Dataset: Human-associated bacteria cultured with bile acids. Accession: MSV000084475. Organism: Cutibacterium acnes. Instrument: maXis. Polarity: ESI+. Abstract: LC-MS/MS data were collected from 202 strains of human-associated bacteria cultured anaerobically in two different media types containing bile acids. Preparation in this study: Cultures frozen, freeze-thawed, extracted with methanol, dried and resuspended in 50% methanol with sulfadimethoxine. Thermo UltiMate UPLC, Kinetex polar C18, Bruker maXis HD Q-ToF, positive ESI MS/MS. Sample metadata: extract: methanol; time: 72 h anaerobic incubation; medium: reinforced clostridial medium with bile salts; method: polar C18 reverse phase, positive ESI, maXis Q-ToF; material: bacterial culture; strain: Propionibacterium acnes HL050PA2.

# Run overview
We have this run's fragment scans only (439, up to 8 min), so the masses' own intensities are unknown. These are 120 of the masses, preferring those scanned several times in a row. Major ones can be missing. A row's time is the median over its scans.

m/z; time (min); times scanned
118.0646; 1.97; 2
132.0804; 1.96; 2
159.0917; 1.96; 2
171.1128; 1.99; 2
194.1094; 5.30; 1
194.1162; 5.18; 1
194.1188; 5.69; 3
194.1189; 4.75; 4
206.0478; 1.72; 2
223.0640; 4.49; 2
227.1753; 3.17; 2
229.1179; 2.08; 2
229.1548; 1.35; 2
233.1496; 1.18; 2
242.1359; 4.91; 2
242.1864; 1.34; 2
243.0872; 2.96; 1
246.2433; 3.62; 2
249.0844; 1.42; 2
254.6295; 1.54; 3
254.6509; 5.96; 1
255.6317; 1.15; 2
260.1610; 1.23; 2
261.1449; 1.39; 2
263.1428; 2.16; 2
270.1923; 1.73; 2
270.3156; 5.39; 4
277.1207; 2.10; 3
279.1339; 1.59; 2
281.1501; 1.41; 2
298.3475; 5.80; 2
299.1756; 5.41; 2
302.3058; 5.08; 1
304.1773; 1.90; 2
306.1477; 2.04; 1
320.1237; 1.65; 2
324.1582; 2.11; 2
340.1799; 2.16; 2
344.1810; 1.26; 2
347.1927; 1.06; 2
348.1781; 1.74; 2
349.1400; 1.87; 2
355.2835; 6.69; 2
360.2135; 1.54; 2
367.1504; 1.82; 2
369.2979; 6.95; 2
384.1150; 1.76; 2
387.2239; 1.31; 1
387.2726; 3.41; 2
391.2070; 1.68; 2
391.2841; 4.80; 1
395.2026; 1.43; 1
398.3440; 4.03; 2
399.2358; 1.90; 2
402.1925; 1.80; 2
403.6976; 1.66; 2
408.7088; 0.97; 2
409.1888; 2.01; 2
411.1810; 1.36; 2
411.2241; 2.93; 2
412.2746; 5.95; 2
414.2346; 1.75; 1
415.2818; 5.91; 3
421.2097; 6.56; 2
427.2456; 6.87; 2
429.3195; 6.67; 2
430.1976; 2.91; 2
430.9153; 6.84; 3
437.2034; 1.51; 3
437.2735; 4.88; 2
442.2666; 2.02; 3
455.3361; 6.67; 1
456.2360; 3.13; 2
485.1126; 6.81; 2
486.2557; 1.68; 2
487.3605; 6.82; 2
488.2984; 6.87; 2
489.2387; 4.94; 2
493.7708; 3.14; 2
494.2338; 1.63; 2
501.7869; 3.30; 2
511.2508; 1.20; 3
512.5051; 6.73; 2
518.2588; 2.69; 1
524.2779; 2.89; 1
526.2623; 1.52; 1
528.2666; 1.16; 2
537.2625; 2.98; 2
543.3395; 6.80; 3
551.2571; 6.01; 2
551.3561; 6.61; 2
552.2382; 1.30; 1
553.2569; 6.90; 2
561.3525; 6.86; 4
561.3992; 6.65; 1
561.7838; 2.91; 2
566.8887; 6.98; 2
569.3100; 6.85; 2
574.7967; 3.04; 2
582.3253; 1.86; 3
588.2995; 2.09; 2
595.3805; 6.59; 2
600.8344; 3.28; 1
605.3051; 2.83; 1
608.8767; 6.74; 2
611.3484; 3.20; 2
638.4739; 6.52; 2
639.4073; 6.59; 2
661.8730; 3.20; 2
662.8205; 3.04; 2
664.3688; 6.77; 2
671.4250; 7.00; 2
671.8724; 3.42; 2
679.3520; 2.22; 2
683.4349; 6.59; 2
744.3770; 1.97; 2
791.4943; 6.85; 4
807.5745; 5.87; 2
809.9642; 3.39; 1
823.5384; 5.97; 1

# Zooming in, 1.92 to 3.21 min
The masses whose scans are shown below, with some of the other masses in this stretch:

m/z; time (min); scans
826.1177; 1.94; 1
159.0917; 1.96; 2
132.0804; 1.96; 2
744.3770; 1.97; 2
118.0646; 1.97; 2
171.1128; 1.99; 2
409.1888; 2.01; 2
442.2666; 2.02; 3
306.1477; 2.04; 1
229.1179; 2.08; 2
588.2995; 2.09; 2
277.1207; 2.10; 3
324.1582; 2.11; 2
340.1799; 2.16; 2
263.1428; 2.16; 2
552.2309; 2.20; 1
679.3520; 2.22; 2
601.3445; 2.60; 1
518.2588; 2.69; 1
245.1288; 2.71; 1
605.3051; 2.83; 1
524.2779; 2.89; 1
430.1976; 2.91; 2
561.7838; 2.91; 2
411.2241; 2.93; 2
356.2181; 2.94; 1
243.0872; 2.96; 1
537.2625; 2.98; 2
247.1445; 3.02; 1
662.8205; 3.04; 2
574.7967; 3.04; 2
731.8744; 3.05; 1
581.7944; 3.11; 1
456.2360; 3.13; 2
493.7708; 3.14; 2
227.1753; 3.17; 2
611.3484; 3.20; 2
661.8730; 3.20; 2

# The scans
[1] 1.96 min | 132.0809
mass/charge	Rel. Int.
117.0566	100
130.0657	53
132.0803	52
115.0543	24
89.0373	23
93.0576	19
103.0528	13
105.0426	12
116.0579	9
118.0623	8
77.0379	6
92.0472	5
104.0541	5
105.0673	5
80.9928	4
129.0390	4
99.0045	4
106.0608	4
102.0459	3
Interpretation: Mass differences fit NH3 to 115.0543. Composition C9H10N+; not identified further. This scan alone may not settle the call. Confidence 0.97.

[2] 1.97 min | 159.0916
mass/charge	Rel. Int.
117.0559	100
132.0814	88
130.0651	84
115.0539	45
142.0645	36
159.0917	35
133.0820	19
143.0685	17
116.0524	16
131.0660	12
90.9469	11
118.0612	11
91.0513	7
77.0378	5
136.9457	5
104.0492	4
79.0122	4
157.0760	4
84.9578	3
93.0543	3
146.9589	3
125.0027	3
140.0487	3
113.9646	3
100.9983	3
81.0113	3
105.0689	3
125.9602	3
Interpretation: Mass differences fit NH3 to 142.0645, HCN to 132.0814. C10H11N2+; most likely C10H10N2 as [M+H]+. No structure assigned. Confidence 0.93.
Structure candidates for C10H10N2 [M+H]+, most likely first: 1,2,3,4-tetrahydropyrrolo[2,3-b]indole, c1ccc2c3c([nH]c2c1)NCC3 0.39 | 3-(aziridin-2-yl)-1H-indole, c1ccc2c(C3CN3)c[nH]c2c1 0.10 | 2-(1H-indol-3-yl)ethanimine, N=CCc1c[nH]c2ccccc12 0.06 | other 0.45

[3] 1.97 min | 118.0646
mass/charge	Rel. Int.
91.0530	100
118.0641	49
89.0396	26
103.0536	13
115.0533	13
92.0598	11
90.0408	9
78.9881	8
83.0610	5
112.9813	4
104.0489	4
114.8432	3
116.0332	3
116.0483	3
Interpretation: Mass differences fit HCN to 91.0530. Composition C8H8N+; not identified further. This scan alone may not settle the call.

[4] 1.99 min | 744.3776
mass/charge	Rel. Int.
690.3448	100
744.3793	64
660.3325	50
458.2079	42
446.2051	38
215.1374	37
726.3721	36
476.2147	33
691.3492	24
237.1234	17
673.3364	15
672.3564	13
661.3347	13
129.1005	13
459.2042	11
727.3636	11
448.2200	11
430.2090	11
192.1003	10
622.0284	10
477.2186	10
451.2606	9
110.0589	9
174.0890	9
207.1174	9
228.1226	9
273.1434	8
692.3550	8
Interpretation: Mass differences fit 3 H2O to 690.3448.

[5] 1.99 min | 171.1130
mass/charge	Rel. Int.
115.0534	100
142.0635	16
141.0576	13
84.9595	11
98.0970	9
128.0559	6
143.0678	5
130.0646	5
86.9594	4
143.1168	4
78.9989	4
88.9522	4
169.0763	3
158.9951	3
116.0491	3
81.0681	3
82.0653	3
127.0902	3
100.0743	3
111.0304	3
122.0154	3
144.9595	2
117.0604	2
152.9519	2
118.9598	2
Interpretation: Composition C8H15N2O2+; not identified further. This scan alone may not settle the call. Much of the strong signal is not assigned to this ion.

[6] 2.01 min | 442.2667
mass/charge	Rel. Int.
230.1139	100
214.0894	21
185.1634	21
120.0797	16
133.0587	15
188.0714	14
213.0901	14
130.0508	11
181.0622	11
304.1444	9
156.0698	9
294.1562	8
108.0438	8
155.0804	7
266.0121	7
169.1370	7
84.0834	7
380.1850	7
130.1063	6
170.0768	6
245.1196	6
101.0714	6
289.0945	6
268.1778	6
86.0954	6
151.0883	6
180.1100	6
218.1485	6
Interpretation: Best ion formula, uncertain: C20H36N5O6+. Confidence 0.53.

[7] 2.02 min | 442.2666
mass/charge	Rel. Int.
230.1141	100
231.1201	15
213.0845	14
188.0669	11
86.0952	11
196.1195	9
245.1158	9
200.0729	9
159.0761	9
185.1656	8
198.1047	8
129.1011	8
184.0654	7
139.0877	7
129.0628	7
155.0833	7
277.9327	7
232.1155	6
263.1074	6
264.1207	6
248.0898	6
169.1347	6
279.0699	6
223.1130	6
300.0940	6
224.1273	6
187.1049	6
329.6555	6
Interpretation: C20H36N5O6+; most likely C20H35N5O6 as [M+H]+. No structure assigned. This scan alone may not settle the call. Confidence 0.92.
Structure candidates for C20H35N5O6 [M+H]+, most likely first: CC(C)CC(N)C(=O)NC(C(=O)N1CCCC1C(=O)NC(CC(N)=O)C(=O)O)C(C)C (in silico) 0.08 | CCC(C)C(N)C(=O)NC(C(=O)N1CCCC1C(=O)NC(CC(N)=O)C(=O)O)C(C)C (in silico) 0.05 | other 0.87

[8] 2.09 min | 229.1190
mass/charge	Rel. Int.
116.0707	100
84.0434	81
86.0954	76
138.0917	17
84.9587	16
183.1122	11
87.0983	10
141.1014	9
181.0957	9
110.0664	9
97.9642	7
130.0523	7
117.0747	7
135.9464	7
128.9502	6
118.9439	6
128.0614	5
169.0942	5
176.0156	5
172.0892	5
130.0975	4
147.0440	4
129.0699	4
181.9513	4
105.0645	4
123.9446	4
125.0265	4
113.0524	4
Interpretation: Composition C10H17N2O4+; not identified further. This scan alone may not settle the call. Confidence 0.96.

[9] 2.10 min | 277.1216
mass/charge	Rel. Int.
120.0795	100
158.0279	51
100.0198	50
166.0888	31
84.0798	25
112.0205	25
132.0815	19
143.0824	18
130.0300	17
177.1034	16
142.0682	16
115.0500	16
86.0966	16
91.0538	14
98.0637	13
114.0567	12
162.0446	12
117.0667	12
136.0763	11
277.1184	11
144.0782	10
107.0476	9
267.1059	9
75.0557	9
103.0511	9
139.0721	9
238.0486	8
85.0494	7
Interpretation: Low-mass fragments fit 132.0815 C9H10N+, 115.0500 C4H7N2O2+, 91.0538 C7H7+, 86.0966 C5H12N+, 84.0798 C5H10N+. Possible markers: 86.0966 (leucine or isoleucine immonium), 84.0798 (lysine or pipecolate immonium).

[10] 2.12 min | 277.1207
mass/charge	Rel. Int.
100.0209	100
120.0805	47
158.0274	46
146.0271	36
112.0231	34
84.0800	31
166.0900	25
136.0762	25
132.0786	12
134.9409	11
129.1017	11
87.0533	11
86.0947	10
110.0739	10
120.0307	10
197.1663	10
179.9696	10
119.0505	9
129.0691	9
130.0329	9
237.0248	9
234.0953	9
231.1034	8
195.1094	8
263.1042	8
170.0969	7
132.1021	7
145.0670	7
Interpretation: Low-mass fragments fit 170.0969 C12H12N+, 136.0762 C8H10NO+, 129.0691 C10H9+, 120.0805 C8H10N+, 84.0800 C5H10N+. Possible markers: 136.0762 (tyrosine immonium), 120.0805 (phenylalanine immonium), 84.0800 (lysine or pipecolate immonium).

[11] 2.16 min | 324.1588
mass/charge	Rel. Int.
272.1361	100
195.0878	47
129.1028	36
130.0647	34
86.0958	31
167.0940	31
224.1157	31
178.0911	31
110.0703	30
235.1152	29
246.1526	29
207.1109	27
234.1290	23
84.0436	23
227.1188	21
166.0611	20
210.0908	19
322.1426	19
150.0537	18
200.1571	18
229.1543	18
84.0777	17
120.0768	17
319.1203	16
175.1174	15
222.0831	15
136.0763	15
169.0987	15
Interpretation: Best ion formula, uncertain: C20H22NO3+. This scan alone may not settle the call. Much of the strong signal is not assigned to this ion.

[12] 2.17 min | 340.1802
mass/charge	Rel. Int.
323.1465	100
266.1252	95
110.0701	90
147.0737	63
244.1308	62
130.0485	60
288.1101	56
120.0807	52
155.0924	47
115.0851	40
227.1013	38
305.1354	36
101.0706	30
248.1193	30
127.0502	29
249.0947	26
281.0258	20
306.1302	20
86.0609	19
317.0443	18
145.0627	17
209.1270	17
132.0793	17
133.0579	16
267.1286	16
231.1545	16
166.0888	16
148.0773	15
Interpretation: Low-mass fragments fit 155.0924 C6H11N4O+, 127.0502 C5H7N2O2+, 120.0807 C8H10N+, 101.0706 C4H9N2O+, 86.0609 C4H8NO+. Possible markers: 120.0807 (phenylalanine immonium).

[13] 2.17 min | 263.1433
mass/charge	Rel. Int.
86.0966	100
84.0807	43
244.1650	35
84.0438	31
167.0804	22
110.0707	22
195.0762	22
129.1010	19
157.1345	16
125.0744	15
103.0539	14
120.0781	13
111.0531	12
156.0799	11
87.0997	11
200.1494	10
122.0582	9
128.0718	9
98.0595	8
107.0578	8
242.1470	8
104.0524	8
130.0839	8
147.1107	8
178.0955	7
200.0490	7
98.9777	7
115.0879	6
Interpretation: C11H23N2O3S+; most likely C11H22N2O3S as [M+H]+. No structure assigned. Confidence 0.78. Class: Carboxylic acids and derivatives. This scan alone may not settle the call.

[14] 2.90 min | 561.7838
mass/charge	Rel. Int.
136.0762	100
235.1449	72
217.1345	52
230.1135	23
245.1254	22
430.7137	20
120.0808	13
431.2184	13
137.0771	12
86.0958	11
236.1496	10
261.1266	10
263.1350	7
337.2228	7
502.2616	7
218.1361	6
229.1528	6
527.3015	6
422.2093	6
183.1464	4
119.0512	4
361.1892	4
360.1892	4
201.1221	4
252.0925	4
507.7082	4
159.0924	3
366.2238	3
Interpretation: Low-mass fragments fit 136.0762 C8H10NO+, 120.0808 C8H10N+, 86.0958 C5H12N+. Possible markers: 136.0762 (tyrosine immonium).

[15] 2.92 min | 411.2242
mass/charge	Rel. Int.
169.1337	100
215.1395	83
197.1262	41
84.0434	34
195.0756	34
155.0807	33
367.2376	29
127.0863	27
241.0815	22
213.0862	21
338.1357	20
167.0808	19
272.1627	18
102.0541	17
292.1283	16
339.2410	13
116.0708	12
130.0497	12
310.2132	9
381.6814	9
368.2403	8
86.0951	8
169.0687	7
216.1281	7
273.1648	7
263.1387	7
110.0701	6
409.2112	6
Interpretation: Best ion formula, uncertain: C19H31N4O6+. This scan alone may not settle the call. Confidence 0.77.

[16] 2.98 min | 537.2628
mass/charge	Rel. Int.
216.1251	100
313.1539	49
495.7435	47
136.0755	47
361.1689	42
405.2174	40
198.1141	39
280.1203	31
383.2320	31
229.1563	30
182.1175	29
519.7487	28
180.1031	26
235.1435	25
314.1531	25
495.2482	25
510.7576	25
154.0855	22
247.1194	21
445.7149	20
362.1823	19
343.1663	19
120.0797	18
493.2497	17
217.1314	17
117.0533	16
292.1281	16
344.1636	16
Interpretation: No confident match or formula.

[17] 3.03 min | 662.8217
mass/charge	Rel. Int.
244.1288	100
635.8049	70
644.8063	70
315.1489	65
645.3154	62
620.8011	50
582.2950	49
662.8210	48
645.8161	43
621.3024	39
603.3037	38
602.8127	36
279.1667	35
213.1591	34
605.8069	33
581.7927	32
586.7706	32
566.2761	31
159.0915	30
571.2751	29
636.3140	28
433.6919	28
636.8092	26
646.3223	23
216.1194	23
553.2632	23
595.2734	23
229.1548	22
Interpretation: Low-mass fragments fit 159.0915 C10H11N2+. Possible markers: 159.0915 (tryptophan immonium).

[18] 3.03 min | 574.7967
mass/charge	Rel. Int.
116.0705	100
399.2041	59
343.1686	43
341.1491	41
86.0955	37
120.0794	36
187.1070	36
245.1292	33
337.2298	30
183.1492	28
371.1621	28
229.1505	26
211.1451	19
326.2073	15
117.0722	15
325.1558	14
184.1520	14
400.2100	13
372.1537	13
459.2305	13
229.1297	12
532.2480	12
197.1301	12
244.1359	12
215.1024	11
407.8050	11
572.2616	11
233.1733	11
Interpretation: Low-mass fragments fit 116.0705 C5H10NO2+, 86.0955 C5H12N+. Possible markers: 86.0955 (leucine or isoleucine immonium).

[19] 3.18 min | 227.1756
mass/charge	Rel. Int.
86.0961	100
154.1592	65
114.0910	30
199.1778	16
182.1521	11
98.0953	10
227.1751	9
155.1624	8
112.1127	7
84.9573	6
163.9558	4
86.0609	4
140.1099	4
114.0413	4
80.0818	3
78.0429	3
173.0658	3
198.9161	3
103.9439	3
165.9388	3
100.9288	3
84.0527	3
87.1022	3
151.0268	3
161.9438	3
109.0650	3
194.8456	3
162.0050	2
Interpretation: Composition C12H23N2O2+; not identified further. This scan alone may not settle the call. Confidence 0.95.
Structure candidates, most likely first: Cyclo(L-leucyl-leucyl), CC(C)CC1NC(=O)C(CC(C)C)NC1=O as [M+H]+ 0.06 | Leucylleucine, CC(C)CC(N)C(=O)NC(CC(C)C)C(=O)O as [M+H-H2O]+ 0.04 | Cyclo-(Leu-Ile), CCC(C)C1N=C(O)C(CC(C)C)N=C1O as [M+H]+ 0.03 | other 0.87

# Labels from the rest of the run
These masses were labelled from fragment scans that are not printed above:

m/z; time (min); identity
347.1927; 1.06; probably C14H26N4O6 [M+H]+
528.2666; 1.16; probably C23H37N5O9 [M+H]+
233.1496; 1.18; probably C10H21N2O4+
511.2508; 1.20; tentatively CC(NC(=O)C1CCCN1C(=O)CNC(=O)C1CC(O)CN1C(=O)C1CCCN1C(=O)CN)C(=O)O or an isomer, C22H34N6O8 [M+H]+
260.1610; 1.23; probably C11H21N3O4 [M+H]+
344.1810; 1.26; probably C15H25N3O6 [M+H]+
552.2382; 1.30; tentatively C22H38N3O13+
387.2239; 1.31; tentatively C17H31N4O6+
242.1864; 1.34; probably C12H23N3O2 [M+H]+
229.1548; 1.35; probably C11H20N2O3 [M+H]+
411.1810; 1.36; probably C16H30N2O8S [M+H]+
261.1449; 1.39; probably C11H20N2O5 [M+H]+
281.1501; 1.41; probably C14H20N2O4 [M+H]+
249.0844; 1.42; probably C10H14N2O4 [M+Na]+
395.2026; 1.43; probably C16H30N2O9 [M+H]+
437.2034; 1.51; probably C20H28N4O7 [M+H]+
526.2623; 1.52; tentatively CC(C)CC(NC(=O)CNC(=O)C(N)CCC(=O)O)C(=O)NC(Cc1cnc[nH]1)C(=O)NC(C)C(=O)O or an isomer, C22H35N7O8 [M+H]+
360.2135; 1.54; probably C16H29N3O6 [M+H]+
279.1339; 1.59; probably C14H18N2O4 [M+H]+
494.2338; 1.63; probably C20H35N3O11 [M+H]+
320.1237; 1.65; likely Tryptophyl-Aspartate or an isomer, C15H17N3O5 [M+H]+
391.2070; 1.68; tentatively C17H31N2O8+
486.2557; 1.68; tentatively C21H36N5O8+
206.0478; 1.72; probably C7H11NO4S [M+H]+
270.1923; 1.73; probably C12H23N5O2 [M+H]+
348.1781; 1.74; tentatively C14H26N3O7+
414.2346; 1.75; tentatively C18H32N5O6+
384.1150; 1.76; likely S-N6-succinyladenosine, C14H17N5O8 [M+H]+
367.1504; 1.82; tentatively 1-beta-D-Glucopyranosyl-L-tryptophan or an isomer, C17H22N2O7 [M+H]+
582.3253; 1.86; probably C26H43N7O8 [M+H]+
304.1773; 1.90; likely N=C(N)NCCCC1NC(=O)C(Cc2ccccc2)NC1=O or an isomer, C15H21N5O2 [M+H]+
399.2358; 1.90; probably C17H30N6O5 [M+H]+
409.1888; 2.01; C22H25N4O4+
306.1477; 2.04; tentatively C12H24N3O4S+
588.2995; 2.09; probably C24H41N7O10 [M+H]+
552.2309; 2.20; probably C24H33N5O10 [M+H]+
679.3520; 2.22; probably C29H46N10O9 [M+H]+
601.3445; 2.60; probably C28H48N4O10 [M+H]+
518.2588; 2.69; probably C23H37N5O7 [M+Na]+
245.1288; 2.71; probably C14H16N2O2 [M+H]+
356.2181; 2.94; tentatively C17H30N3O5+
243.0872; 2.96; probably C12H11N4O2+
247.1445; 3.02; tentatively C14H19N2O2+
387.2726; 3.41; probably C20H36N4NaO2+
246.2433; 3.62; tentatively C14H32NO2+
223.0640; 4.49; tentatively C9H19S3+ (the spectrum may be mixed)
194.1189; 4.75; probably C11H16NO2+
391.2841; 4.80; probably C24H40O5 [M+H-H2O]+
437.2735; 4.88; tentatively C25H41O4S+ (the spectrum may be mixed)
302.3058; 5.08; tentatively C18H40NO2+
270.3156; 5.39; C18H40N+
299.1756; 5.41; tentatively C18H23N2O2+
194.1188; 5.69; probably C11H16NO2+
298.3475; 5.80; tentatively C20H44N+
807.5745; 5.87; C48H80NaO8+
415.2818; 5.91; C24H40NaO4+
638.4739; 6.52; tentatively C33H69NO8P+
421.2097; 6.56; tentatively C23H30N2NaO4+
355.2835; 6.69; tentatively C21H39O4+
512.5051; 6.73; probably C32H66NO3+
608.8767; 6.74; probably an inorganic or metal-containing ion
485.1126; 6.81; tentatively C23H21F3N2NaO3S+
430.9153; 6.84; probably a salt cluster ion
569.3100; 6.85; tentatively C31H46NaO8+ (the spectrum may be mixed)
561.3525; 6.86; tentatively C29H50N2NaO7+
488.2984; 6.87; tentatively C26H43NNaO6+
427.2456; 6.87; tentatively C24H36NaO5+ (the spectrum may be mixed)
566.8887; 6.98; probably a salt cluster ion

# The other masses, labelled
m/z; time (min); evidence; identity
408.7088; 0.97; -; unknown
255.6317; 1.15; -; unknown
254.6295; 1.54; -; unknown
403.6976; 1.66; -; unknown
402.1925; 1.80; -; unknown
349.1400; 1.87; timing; probably [M+H-H2O]+ of the molecule that gives 367.1504 (tentatively 1-beta-D-Glucopyranosyl-L-tryptophan or an isomer)
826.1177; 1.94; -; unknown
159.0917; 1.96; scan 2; probably C10H10N2 [M+H]+
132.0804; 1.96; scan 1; probably C9H10N+
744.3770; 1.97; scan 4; unknown
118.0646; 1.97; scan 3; probably C8H8N+
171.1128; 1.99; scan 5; probably C8H15N2O2+ (the spectrum may be mixed)
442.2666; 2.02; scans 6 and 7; probably C20H35N5O6 [M+H]+
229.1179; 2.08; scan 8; probably C10H17N2O4+
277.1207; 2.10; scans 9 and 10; unknown
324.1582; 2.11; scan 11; tentatively C20H22NO3+ (the spectrum may be mixed)
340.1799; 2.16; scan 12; unknown
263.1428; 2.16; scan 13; probably C11H22N2O3S [M+H]+
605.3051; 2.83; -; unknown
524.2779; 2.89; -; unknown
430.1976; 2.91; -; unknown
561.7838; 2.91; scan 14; unknown
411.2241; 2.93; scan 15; tentatively C19H31N4O6+
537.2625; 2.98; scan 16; unknown
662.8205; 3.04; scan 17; unknown
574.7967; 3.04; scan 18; unknown
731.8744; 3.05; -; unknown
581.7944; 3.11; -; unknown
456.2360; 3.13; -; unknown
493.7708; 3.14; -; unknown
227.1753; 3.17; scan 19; probably C12H23N2O2+
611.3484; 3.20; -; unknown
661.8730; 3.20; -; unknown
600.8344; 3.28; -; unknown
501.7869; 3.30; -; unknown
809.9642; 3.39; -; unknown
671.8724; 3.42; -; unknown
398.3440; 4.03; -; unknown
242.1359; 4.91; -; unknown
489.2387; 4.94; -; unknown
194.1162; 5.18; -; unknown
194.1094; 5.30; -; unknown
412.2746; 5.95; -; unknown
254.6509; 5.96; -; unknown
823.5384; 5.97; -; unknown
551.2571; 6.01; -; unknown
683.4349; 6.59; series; likely a PEG-type polymer or detergent, in a series with steps of C2H4O
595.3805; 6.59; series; likely a PEG-type polymer or detergent, in a series with steps of C2H4O
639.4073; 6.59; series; likely a PEG-type polymer or detergent, in a series with steps of C2H4O
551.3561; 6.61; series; likely a PEG-type polymer or detergent, in a series with steps of C2H4O
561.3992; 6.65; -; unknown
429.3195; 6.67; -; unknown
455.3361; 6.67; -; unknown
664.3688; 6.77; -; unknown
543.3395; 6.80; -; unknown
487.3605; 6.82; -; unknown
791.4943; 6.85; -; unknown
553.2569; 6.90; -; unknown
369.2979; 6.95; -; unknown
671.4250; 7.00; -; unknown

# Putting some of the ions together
- At 1.82 min, 2 masses probably come from one molecule, tentatively 1-beta-D-Glucopyranosyl-L-tryptophan or an isomer (C17H22N2O7): 367.1504 [M+H]+ and 349.1400 [M+H-H2O]+.